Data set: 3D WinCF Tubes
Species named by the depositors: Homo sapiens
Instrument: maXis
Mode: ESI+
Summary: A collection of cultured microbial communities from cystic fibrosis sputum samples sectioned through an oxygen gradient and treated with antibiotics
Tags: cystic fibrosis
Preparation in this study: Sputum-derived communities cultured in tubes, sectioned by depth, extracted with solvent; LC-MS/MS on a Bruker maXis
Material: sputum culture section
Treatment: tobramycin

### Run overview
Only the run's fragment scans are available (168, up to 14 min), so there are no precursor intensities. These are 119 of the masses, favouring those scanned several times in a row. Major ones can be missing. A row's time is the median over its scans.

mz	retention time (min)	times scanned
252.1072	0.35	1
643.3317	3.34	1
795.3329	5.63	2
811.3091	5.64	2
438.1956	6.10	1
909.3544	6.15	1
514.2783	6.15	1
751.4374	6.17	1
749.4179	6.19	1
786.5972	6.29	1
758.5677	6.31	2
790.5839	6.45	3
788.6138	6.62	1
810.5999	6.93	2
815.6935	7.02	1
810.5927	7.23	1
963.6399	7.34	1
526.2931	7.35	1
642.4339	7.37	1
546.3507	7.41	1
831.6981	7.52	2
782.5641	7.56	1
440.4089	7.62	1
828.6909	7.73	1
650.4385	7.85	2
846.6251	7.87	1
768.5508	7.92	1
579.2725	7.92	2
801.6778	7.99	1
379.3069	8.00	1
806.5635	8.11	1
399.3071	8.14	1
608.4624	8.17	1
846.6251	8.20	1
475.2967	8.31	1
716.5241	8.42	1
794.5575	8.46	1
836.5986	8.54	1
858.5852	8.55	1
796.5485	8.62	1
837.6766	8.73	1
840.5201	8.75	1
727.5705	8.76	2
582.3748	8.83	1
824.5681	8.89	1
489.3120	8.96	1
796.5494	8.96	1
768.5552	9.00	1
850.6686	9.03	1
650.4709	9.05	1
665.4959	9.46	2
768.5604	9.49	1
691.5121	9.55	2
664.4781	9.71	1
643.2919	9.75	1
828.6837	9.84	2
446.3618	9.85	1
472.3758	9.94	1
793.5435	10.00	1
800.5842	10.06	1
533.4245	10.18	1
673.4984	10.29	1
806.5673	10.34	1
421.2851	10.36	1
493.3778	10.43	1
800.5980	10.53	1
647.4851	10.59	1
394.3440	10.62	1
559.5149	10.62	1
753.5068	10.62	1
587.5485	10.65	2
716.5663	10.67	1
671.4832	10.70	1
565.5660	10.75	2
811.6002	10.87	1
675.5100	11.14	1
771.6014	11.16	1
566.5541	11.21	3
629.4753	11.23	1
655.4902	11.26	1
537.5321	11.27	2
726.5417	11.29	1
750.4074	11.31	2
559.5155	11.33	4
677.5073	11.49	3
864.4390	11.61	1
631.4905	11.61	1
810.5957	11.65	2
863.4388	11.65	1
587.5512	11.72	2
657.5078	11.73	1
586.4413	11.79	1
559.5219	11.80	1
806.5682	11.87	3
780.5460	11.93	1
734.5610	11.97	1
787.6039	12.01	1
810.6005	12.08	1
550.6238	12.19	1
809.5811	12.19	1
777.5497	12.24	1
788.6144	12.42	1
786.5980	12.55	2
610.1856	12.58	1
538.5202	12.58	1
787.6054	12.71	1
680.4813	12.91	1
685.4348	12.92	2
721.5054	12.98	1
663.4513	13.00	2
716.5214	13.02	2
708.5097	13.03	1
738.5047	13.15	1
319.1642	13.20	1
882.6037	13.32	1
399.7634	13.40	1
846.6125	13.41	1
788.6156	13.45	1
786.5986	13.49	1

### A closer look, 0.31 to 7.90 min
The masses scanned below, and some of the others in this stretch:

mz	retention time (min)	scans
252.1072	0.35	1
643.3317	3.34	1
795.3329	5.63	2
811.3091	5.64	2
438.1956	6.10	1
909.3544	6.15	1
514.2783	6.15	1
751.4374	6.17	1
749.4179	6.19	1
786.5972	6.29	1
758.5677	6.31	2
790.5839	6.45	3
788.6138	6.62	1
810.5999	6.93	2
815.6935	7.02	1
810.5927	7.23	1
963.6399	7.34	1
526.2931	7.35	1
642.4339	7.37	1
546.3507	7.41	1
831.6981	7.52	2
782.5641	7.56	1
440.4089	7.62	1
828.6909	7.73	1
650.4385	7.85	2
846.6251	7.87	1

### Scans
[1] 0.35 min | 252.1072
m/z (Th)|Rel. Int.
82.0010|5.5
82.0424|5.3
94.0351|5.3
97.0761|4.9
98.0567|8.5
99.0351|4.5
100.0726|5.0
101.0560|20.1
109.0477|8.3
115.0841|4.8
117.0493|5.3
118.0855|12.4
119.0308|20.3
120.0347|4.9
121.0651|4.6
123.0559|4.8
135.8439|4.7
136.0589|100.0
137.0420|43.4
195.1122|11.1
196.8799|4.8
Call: Ion C10H14N5O3+, likely [M+H]+ of C10H13N5O3; structure open. This scan alone may not settle the call.
Fragment ions:
  m/z 97.0761 C5H9N2+
  m/z 123.0559 C6H7N2O+
Chance of each structure for C10H13N5O3 [M+H]+:
  cordycepin, Nc1ncnc2c1ncn2C1OC(CO)CC1O, p=13%
  5'-deoxyadenosine, CC1OC(n2cnc3c(N)ncnc32)C(O)C1O, p=4%
  Oxetanocin A, Nc1ncnc2c1ncn2C1OC(CO)C1CO, p=3%
  not listed, p=80%

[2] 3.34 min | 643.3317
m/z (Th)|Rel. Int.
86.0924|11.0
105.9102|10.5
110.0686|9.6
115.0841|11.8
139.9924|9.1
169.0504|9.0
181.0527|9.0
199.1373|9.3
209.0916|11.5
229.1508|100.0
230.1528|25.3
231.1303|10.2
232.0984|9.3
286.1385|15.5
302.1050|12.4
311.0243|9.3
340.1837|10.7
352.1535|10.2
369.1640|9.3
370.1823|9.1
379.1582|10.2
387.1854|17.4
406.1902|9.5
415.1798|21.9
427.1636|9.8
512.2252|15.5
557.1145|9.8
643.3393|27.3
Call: Ion C28H47N6O11+, likely [M+H]+ of C28H46N6O11; structure open. Likely class: Polypeptides. This scan alone may not settle the call.
Fragment ions:
  m/z 209.0916 C10H13N2O3+
  m/z 286.1385 C12H20N3O5+
  m/z 311.0243 C10H7N4O8+
  m/z 369.1640 C17H25N2O7+
  m/z 406.1902 C15H28N5O8+
  m/z 427.1636 C14H27N4O11+

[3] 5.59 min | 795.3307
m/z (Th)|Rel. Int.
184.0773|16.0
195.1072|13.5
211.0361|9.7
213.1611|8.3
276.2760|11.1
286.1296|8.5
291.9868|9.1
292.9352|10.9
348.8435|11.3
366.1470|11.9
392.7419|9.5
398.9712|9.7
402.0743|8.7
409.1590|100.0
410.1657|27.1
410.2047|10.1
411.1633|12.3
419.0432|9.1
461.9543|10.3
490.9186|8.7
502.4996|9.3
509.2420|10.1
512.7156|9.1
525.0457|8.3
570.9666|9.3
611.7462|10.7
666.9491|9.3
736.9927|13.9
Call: Tentative composition C44H52NaO12+. This ion alone may not settle the call.
Fragment ions:
  m/z 211.0361 C11H8NaO3+
  m/z 509.2420 C35H34NaO2+
  m/z 525.0457 C26H14NaO11+

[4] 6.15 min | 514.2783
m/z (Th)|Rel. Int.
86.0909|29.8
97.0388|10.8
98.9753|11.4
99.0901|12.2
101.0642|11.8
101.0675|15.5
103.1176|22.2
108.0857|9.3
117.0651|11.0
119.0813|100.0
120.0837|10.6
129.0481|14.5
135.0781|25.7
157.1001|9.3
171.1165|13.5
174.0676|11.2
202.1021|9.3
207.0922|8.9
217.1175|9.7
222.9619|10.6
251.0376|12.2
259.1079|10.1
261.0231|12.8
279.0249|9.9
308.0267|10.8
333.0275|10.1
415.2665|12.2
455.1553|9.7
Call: Small ions: 171.1165 C13H15+, 99.0901 C5H11N2+.

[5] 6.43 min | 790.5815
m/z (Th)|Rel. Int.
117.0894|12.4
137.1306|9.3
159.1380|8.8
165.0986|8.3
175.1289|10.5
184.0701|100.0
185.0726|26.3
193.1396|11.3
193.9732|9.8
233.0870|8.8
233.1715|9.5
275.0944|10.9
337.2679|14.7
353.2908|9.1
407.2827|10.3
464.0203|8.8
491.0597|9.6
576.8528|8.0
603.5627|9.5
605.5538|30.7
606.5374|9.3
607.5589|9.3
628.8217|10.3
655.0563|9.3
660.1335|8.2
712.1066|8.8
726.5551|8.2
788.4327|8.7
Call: Tentative composition C46H81NO7P+. This scan alone may not settle the call.

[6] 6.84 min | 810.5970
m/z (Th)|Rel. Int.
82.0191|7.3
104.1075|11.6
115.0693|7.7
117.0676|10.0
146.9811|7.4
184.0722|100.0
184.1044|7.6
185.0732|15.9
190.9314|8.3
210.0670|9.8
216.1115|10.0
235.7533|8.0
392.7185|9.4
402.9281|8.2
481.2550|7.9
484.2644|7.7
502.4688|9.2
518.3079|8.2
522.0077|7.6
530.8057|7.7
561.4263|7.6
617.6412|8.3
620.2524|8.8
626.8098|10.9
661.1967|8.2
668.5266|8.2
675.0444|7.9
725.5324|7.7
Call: Likely the lipid PC 38:4 (C46H84NO8P, [M+H]+).
Fragment ions:
  m/z 104.1075 C5H14NO+
  m/z 561.4263 C31H62O6P+

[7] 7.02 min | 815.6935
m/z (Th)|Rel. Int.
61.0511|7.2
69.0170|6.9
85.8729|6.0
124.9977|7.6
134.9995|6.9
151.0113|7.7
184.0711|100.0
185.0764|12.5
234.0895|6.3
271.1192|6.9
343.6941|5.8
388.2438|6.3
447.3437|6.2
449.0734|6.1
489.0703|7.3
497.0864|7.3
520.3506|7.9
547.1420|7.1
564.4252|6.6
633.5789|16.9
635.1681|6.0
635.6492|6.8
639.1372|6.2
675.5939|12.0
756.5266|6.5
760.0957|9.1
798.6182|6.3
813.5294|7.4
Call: Tentative composition C47H96N2O6P+.
Fragment ions:
  m/z 124.9977 C4HN2O3+
  m/z 271.1192 C12H20N2O3P+
  m/z 635.6492 C46H83+

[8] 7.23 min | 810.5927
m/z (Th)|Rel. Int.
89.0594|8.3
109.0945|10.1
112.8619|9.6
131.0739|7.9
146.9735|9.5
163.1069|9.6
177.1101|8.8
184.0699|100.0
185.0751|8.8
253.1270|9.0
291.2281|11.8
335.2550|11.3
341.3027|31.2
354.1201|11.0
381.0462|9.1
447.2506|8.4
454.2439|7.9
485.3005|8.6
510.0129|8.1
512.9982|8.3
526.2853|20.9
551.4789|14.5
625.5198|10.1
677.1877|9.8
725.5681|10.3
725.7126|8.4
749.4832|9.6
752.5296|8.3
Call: The ion is C46H85NO8P+. This scan alone may not settle the call.

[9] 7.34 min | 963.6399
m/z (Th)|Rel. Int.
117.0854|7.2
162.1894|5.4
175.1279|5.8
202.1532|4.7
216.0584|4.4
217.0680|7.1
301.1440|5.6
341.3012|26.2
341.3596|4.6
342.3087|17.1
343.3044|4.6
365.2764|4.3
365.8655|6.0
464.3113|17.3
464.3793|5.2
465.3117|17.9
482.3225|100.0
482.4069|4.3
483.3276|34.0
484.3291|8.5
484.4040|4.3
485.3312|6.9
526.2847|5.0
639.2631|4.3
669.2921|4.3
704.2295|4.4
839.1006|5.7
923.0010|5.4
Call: Tentative composition C46H97N2O14P2+. This scan alone may not settle the call.
Fragment ions:
  m/z 217.0680 C9H13O6+
  m/z 341.3012 C21H41O3+
  m/z 639.2631 C23H49N2O14P2+

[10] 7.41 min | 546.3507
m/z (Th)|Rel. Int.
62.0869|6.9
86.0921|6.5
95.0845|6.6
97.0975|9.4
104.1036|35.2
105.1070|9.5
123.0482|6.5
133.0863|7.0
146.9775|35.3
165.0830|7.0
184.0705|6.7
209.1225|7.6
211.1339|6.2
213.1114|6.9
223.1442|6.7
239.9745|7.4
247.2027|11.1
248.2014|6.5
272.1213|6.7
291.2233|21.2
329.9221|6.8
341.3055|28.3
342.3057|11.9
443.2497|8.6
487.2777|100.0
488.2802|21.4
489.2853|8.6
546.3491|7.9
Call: Ion C26H54NNaO7P+, likely [M+Na]+ of C26H54NO7P; structure open. Likely class: Glycerophospholipids. This scan alone may not settle the call.
Fragment ions:
  m/z 95.0845 C7H11+
  m/z 211.1339 C12H19O3+
  m/z 213.1114 C11H17O4+
  m/z 248.2014 C16H26NO+
  m/z 341.3055 C21H41O3+
  m/z 443.2497 C21H41NaO6P+
  m/z 487.2777 C23H45NaO7P+ (loss of C3H9N)
  m/z 546.3491 precursor

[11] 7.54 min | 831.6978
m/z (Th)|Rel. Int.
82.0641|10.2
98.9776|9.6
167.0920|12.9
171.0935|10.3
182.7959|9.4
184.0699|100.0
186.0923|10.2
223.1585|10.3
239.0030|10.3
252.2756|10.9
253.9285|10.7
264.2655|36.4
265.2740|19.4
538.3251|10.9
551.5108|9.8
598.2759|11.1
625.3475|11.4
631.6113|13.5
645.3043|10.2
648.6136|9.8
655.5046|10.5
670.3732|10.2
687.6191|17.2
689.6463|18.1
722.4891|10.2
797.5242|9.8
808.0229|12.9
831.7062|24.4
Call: Tentative composition C47H96N2O7P+. This scan alone may not settle the call.

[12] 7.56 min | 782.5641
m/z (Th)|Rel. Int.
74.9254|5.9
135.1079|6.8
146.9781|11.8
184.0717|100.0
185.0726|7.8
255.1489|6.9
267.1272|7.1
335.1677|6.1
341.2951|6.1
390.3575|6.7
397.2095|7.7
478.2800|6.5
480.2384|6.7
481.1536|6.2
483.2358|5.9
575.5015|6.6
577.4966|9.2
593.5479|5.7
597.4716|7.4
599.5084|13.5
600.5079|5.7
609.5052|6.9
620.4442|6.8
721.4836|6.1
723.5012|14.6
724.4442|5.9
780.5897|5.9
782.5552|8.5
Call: Tentative composition C42H82NNaO8P+. Likely class: Glycerophospholipids.
Fragment ions:
  m/z 390.3575 C22H48NO4+
  m/z 599.5084 C34H73NaO4P+
  m/z 782.5552 precursor

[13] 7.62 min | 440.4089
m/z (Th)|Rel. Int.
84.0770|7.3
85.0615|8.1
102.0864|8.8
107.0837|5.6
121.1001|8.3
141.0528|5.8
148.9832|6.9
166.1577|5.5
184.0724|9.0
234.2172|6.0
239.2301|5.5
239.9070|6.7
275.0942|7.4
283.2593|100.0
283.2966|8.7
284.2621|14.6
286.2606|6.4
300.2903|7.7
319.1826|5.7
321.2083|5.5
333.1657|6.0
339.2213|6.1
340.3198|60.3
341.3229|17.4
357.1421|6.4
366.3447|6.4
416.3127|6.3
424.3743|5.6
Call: Tentative composition C27H54NO3+. Much of the strong signal is not assigned to this ion.

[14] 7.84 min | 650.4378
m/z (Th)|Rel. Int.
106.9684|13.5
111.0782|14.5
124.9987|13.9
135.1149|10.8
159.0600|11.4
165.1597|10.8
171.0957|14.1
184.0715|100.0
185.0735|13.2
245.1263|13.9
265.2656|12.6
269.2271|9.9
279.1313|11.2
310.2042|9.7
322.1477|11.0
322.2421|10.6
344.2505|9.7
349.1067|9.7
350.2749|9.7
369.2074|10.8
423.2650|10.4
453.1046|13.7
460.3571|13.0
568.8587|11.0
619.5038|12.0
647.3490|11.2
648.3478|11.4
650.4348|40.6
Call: Tentatively the lipid PC 25:1;O (C33H64NO9P, [M+H]+).

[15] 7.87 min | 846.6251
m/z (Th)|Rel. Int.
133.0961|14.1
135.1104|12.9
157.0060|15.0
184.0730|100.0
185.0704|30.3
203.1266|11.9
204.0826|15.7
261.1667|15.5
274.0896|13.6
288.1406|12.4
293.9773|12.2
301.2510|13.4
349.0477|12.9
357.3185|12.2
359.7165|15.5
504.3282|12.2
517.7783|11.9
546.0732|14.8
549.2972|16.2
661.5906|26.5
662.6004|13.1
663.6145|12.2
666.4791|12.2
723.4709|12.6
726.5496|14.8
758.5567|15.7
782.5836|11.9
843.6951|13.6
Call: Tentative composition C46H89NO10P+. This scan alone may not settle the call.
Fragment ions:
  m/z 203.1266 C10H19O4+
  m/z 261.1667 C13H25O5+
  m/z 288.1406 C13H22NO6+
  m/z 301.2510 C21H33O+
  m/z 504.3282 C22H51NO9P+
  m/z 782.5836 C41H85NO10P+ (loss of C5H4)

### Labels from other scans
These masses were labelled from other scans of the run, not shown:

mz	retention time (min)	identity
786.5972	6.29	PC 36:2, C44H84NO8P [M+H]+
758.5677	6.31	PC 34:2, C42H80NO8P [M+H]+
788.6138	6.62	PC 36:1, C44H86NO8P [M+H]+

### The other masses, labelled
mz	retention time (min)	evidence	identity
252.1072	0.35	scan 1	probably C10H13N5O3 [M+H]+
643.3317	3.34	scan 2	probably C28H46N6O11 [M+H]+
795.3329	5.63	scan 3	tentatively C44H52NaO12+
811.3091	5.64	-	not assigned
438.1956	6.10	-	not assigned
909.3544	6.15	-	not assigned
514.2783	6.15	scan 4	not assigned
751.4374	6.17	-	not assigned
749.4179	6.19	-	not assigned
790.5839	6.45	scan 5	tentatively C46H81NO7P+
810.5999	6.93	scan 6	likely PC 38:4, C46H84NO8P [M+H]+
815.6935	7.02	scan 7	tentatively C47H96N2O6P+
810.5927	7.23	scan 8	probably C46H85NO8P+
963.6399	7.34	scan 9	tentatively C46H97N2O14P2+
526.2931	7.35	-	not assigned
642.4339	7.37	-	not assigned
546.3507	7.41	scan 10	probably C26H54NO7P [M+Na]+
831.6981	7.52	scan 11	tentatively C47H96N2O7P+
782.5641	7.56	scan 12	tentatively C42H82NNaO8P+
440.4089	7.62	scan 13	tentatively C27H54NO3+ (the spectrum may be mixed)
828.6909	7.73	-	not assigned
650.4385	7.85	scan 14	tentatively PC 25:1;O, C33H64NO9P [M+H]+
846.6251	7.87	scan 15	tentatively C46H89NO10P+